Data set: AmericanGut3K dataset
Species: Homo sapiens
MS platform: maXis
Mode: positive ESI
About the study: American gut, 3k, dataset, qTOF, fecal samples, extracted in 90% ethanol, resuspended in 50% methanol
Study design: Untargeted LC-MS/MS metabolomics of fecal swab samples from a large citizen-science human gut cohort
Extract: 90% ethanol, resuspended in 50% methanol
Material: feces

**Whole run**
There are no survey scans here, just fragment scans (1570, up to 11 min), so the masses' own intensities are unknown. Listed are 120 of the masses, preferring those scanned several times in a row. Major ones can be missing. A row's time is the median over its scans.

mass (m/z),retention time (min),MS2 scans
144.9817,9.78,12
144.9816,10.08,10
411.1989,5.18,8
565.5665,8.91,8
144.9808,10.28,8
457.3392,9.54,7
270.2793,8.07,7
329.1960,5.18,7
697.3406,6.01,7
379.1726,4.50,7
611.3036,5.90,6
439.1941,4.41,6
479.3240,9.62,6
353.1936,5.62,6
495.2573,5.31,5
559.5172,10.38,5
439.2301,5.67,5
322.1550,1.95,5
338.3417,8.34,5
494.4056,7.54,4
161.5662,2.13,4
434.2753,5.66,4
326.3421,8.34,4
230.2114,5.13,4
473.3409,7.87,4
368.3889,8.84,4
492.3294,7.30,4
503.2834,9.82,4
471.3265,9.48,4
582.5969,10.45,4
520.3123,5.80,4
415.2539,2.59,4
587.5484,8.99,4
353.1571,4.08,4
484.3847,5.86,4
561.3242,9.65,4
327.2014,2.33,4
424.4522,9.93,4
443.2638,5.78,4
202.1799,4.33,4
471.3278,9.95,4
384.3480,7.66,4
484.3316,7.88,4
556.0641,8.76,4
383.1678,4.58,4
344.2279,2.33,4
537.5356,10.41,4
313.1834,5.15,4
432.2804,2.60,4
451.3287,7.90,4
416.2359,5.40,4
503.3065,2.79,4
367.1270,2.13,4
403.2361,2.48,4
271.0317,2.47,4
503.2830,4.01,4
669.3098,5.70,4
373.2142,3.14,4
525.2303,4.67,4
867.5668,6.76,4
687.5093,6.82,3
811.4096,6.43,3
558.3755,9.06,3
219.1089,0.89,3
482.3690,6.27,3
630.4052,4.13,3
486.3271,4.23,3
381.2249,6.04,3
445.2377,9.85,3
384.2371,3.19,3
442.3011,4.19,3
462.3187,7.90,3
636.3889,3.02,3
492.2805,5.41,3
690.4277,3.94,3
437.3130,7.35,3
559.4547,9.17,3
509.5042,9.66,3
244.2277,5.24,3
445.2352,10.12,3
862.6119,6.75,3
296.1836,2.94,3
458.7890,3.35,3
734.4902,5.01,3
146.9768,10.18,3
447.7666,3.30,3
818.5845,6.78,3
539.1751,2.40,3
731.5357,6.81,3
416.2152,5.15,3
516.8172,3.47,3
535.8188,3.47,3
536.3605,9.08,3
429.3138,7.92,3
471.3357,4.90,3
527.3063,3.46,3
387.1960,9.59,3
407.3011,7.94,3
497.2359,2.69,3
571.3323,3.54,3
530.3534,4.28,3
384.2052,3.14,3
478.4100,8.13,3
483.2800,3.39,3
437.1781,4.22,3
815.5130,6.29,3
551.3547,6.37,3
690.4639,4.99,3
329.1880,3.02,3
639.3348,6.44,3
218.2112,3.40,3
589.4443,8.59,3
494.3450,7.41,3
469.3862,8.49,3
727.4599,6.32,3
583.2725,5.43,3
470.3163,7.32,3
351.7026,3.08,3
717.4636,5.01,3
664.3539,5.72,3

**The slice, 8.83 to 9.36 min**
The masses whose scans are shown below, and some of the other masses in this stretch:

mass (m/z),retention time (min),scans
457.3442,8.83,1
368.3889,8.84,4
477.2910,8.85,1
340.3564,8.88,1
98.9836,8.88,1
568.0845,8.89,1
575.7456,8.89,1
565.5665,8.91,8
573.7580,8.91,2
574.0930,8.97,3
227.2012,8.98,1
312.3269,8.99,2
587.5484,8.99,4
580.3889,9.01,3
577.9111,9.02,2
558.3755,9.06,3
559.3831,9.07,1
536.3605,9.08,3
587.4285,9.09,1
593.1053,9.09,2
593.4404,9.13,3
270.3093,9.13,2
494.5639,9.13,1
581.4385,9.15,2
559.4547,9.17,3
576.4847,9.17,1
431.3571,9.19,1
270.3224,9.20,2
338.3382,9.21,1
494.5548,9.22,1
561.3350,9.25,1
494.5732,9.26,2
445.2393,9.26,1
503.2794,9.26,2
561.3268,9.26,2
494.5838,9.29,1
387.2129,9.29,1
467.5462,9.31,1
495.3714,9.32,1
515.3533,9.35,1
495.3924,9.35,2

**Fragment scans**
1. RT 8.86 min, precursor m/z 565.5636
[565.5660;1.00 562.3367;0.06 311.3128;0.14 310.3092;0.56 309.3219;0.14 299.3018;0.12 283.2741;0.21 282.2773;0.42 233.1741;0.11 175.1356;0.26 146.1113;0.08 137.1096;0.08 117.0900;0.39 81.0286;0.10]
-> Likely N-[2-(hexadecanoylamino)ethyl]octadecanamide, CCCCCCCCCCCCCCCCCC(=O)NCCNC(=O)CCCCCCCCCCCCCCC or a close isomer (C36H72N2O2, [M+H]+). (p = 0.73).
Fragment ions: 565.5660 C36H73N2O2+ precursor; 310.3092 C20H40NO+; 283.2741 C17H35N2O+; 282.2773 C18H36NO+; 175.1356 C12H17N+•; 117.0900 C6H13O2+

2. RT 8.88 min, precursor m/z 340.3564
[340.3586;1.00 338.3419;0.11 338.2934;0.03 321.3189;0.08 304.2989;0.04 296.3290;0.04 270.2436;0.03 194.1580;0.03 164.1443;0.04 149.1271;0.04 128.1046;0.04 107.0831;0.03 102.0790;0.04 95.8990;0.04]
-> Best ion formula, uncertain: C22H46NO+. A better scan would help confirm this.

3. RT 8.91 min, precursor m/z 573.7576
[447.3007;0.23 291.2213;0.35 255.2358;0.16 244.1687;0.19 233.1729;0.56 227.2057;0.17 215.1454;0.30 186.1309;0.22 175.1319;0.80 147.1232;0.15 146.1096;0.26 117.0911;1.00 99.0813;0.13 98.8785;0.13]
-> By mass alone: 147.1232 C5H15N4O+, 117.0911 C6H13O2+. No formula scored well. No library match.

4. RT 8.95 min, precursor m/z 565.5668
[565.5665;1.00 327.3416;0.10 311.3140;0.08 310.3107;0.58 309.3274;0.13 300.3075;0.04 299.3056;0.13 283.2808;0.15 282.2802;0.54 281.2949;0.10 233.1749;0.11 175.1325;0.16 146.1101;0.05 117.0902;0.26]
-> Likely N-[2-(hexadecanoylamino)ethyl]octadecanamide, CCCCCCCCCCCCCCCCCC(=O)NCCNC(=O)CCCCCCCCCCCCCCC or a close isomer (C36H72N2O2, [M+H]+). (p = 0.78).
Fragment ions: 565.5665 C36H73N2O2+ precursor; 310.3107 C20H40NO+; 309.3274 C20H41N2+; 299.3056 C18H39N2O+; 282.2802 C18H36NO+; 281.2949 C18H37N2+; 117.0902 C6H13O2+

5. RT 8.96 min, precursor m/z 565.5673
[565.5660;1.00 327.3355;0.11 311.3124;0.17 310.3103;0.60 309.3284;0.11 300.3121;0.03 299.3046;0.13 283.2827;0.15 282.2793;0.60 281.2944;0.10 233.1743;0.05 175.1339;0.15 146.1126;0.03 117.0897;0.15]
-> Likely N-[2-(hexadecanoylamino)ethyl]octadecanamide, CCCCCCCCCCCCCCCCCC(=O)NCCNC(=O)CCCCCCCCCCCCCCC or a close isomer (C36H72N2O2, [M+H]+). (p = 0.71).
Fragment ions: 565.5660 C36H73N2O2+ precursor; 327.3355 C20H43N2O+; 310.3103 C20H40NO+; 299.3046 C18H39N2O+; 282.2793 C18H36NO+; 281.2944 C18H37N2+; 117.0897 C6H13O2+

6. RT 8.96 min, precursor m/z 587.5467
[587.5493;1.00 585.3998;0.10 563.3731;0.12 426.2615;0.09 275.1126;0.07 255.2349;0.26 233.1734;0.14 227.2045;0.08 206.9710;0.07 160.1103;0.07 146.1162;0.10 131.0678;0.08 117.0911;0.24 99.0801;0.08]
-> Appears at about the same time as scan 1, and together they fit one molecule, C36H72N2O2, as [M+H]+ there and [M+Na]+ here. So this ion is probably C36H72N2NaO2+.

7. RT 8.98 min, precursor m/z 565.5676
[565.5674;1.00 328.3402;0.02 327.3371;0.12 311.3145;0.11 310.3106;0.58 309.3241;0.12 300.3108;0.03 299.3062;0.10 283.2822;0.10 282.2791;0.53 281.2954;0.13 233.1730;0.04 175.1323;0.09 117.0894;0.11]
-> Likely N-[2-(hexadecanoylamino)ethyl]octadecanamide, CCCCCCCCCCCCCCCCCC(=O)NCCNC(=O)CCCCCCCCCCCCCCC or a close isomer (C36H72N2O2, [M+H]+). (p = 0.72).
Fragment ions: 565.5674 C36H73N2O2+ precursor; 327.3371 C20H43N2O+; 310.3106 C20H40NO+; 309.3241 C20H41N2+; 299.3062 C18H39N2O+; 282.2791 C18H36NO+; 281.2954 C18H37N2+

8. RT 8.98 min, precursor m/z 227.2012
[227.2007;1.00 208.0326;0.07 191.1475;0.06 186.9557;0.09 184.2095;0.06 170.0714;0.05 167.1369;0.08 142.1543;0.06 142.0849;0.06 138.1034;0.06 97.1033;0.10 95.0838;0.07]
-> Composition C14H27O2+; not identified further. A better scan would help confirm this.

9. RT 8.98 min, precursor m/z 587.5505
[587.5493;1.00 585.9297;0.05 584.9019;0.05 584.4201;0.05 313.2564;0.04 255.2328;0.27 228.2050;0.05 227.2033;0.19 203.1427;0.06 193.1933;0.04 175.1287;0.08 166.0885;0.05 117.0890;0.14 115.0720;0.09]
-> Elutes with scan 1, and the two masses fit one molecule, C36H72N2O2, as [M+H]+ there and [M+Na]+ here. So this ion is probably C36H72N2NaO2+.

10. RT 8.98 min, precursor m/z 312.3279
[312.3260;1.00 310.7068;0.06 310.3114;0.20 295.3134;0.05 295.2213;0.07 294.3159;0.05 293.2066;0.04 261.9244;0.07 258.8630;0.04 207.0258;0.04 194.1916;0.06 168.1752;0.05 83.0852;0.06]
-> Best ion formula, uncertain: C20H42NO+. A better scan would help confirm this.

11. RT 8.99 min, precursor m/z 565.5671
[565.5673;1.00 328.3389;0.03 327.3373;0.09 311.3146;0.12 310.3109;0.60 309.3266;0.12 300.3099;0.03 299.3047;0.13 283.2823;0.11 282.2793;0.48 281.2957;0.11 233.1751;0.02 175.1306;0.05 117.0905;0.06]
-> Likely N-[2-(hexadecanoylamino)ethyl]octadecanamide, CCCCCCCCCCCCCCCCCC(=O)NCCNC(=O)CCCCCCCCCCCCCCC or a close isomer (C36H72N2O2, [M+H]+). (p = 0.73).
Fragment ions: 565.5673 C36H73N2O2+ precursor; 327.3373 C20H43N2O+; 310.3109 C20H40NO+; 309.3266 C20H41N2+; 299.3047 C18H39N2O+; 282.2793 C18H36NO+; 281.2957 C18H37N2+; 117.0905 C6H13O2+

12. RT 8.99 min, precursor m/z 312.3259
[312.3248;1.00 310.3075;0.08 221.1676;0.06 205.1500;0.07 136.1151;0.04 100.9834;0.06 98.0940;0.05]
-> Best ion formula, uncertain: C20H42NO+.

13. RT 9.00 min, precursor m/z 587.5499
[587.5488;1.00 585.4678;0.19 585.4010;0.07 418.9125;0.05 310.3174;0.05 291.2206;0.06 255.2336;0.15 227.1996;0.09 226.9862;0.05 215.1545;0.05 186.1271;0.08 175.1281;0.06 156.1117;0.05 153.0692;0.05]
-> Comes out with scan 1, and together they fit one molecule, C36H72N2O2, as [M+H]+ there and [M+Na]+ here. That would make the ion C36H72N2NaO2+.

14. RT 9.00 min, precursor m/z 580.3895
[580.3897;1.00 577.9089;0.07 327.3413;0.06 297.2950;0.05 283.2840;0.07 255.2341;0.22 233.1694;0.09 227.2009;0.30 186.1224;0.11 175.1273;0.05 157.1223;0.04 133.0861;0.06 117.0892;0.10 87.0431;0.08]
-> By mass alone: 157.1223 C9H17O2+, 133.0861 C6H13O3+, 87.0431 C4H7O2+. No formula scored well. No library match.

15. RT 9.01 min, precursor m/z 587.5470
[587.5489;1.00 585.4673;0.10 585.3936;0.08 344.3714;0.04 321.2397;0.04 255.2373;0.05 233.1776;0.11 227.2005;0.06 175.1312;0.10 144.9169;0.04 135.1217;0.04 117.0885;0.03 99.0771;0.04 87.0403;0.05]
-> Appears at about the same time as scan 1, and together they fit one molecule, C36H72N2O2, as [M+H]+ there and [M+Na]+ here. That would make the ion C36H72N2NaO2+.

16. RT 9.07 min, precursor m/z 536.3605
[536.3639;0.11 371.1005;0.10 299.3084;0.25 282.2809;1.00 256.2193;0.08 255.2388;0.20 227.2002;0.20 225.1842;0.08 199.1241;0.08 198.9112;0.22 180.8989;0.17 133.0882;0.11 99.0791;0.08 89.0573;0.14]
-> Best ion formula, uncertain: C30H50NO7+. The call may need more than this one scan.

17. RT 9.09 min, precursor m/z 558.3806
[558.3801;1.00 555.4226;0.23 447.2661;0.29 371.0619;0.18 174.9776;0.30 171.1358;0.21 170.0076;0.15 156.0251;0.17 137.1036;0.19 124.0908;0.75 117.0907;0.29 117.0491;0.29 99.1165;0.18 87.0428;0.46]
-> By mass alone: 170.0076 C6H4NO5+, 99.1165 C7H15+. No formula scored well. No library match.

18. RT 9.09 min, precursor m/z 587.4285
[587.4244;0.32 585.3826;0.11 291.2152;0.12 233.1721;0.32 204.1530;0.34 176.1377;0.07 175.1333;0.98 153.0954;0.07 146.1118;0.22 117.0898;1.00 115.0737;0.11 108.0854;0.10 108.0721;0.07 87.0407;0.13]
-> Best ion formula, uncertain: C36H59O6+. A better scan would help confirm this. (p = 0.81).
Fragment ions: 587.4244 C36H59O6+ precursor; 291.2152 C15H31O5+; 175.1333 C9H19O3+; 117.0898 C6H13O2+

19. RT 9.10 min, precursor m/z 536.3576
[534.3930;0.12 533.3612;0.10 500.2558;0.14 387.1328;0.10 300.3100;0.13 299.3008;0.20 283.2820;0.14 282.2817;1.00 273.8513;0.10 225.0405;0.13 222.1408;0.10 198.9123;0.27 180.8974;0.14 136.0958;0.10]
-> By mass alone: 136.0958 C5H14NO3+. No formula scored well. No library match.

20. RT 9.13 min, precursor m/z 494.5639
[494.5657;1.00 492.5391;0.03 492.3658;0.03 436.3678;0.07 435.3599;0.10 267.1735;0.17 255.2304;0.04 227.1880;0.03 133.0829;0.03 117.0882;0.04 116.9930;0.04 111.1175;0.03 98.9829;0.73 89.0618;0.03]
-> Best ion formula, uncertain: C34H72N+. A better scan would help confirm this.

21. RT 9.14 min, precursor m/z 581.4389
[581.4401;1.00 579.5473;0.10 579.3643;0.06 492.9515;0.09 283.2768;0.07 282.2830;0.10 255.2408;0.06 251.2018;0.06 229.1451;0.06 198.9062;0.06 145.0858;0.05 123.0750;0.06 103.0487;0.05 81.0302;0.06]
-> Best ion formula, uncertain: C32H62NaO7+. A better scan would help confirm this.

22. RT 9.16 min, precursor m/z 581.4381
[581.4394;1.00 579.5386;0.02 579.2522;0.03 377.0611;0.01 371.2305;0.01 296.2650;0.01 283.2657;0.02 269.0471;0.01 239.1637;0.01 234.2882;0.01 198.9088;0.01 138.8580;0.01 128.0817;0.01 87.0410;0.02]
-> Best ion formula, uncertain: C32H62NaO7+. A better scan would help confirm this.

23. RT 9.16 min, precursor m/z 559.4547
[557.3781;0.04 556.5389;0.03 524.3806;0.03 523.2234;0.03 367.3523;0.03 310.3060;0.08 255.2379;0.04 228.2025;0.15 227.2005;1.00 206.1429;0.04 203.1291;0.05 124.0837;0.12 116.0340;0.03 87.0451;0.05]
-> C32H63O7+; most likely C32H62O7 as [M+H]+. No structure assigned. A better scan would help confirm this. (p = 0.84).
Fragment ions: 227.2005 C14H27O2+
Ranked candidates: CCCCCCCCCCCC(=O)OCCOCCOCCOCCOC(=O)CCCCCCCCCCC as [M+H]+: 38%; CCCCCCCCCCCC(=O)OCCOCCOCCOCCOCCOCCOCCCCCCCC as [M+H-H2O]+: 10%; none of these: 52%

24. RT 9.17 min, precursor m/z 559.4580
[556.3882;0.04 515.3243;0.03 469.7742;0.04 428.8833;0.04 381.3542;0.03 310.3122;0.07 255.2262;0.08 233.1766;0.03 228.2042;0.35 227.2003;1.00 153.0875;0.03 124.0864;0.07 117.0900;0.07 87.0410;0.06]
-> C32H63O7+; most likely C32H62O7 as [M+H]+. No structure assigned. A better scan would help confirm this. (p = 0.84).
Fragment ions: 227.2003 C14H27O2+; 117.0900 C6H13O2+
Ranked candidates: CCCCCCCCCCCC(=O)OCCOCCOCCOCCOC(=O)CCCCCCCCCCC as [M+H]+: 45%; CCCCCCCCCCCC(=O)OCCOCCOCCOCCOCCOCCOCCCCCCCC as [M+H-H2O]+: 7%; none of these: 48%

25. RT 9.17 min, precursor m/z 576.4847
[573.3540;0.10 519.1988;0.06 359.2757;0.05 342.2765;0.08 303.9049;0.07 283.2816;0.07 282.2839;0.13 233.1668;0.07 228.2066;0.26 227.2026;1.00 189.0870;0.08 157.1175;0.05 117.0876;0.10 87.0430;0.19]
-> Elutes with scan 23, and the two masses fit one molecule, C32H62O7, as [M+H]+ there and [M+NH4]+ here. That would make the ion C32H66NO7+.

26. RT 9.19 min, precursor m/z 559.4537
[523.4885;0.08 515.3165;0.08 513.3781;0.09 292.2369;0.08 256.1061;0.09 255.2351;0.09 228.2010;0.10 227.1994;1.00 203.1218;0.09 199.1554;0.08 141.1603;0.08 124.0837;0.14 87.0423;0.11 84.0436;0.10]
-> Composition C32H63O7+; not identified further. A better scan would help confirm this. (p = 0.90).
Fragment ions: 227.1994 C14H27O2+
Ranked candidates for C32H62O7 [M+H]+: CCCCCCCCCCCC(=O)OCCOCCOCCOCCOC(=O)CCCCCCCCCCC: 16%; none of these: 84%

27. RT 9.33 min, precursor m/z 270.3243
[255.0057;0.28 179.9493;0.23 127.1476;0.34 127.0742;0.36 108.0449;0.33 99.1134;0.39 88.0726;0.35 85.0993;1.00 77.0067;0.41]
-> No formula scored well. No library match.

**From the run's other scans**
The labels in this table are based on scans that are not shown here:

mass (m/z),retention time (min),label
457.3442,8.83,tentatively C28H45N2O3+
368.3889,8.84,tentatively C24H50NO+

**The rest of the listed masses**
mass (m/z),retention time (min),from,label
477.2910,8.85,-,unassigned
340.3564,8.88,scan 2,tentatively C22H46NO+
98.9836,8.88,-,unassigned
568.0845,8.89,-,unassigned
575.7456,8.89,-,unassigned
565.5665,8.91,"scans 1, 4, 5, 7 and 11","likely N-[2-(hexadecanoylamino)ethyl]octadecanamide or an isomer, C36H72N2O2 [M+H]+, usually a lab contaminant"
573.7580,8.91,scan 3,unassigned
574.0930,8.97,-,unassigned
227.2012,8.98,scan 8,probably C14H27O2+
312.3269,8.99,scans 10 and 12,tentatively C20H42NO+
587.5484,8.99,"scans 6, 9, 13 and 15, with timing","probably [M+Na]+ of the molecule that gives 565.5665 (likely N-[2-(hexadecanoylamino)ethyl]octadecanamide or an isomer), usually a lab contaminant"
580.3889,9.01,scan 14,unassigned
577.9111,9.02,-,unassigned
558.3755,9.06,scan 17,unassigned
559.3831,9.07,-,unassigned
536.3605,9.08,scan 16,tentatively C30H50NO7+
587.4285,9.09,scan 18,tentatively C36H59O6+
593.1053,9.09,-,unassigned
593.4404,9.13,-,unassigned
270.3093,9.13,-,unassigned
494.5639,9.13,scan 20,tentatively C34H72N+
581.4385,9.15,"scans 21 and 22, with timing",probably [M+Na]+ of the molecule that gives 559.4547 (C32H62O7)
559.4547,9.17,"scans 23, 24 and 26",probably C32H62O7 [M+H]+
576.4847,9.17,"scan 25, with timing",probably [M+NH4]+ of the molecule that gives 559.4547 (C32H62O7)
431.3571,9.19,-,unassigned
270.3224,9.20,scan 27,unassigned
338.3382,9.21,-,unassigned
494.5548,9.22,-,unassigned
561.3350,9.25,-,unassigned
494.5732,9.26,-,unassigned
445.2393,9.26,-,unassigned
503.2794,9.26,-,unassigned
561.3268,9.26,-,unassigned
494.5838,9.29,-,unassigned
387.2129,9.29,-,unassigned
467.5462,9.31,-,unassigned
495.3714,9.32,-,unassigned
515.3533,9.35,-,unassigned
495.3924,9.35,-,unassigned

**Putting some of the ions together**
- At 8.91 min, 2 masses probably come from one molecule, likely N-[2-(hexadecanoylamino)ethyl]octadecanamide or an isomer (C36H72N2O2), usually a lab contaminant: 565.5665 [M+H]+ and 587.5484 [M+Na]+.
- At 9.17 min, 3 masses probably come from one molecule, C32H62O7: 559.4547 [M+H]+, 581.4385 [M+Na]+ and 576.4847 [M+NH4]+.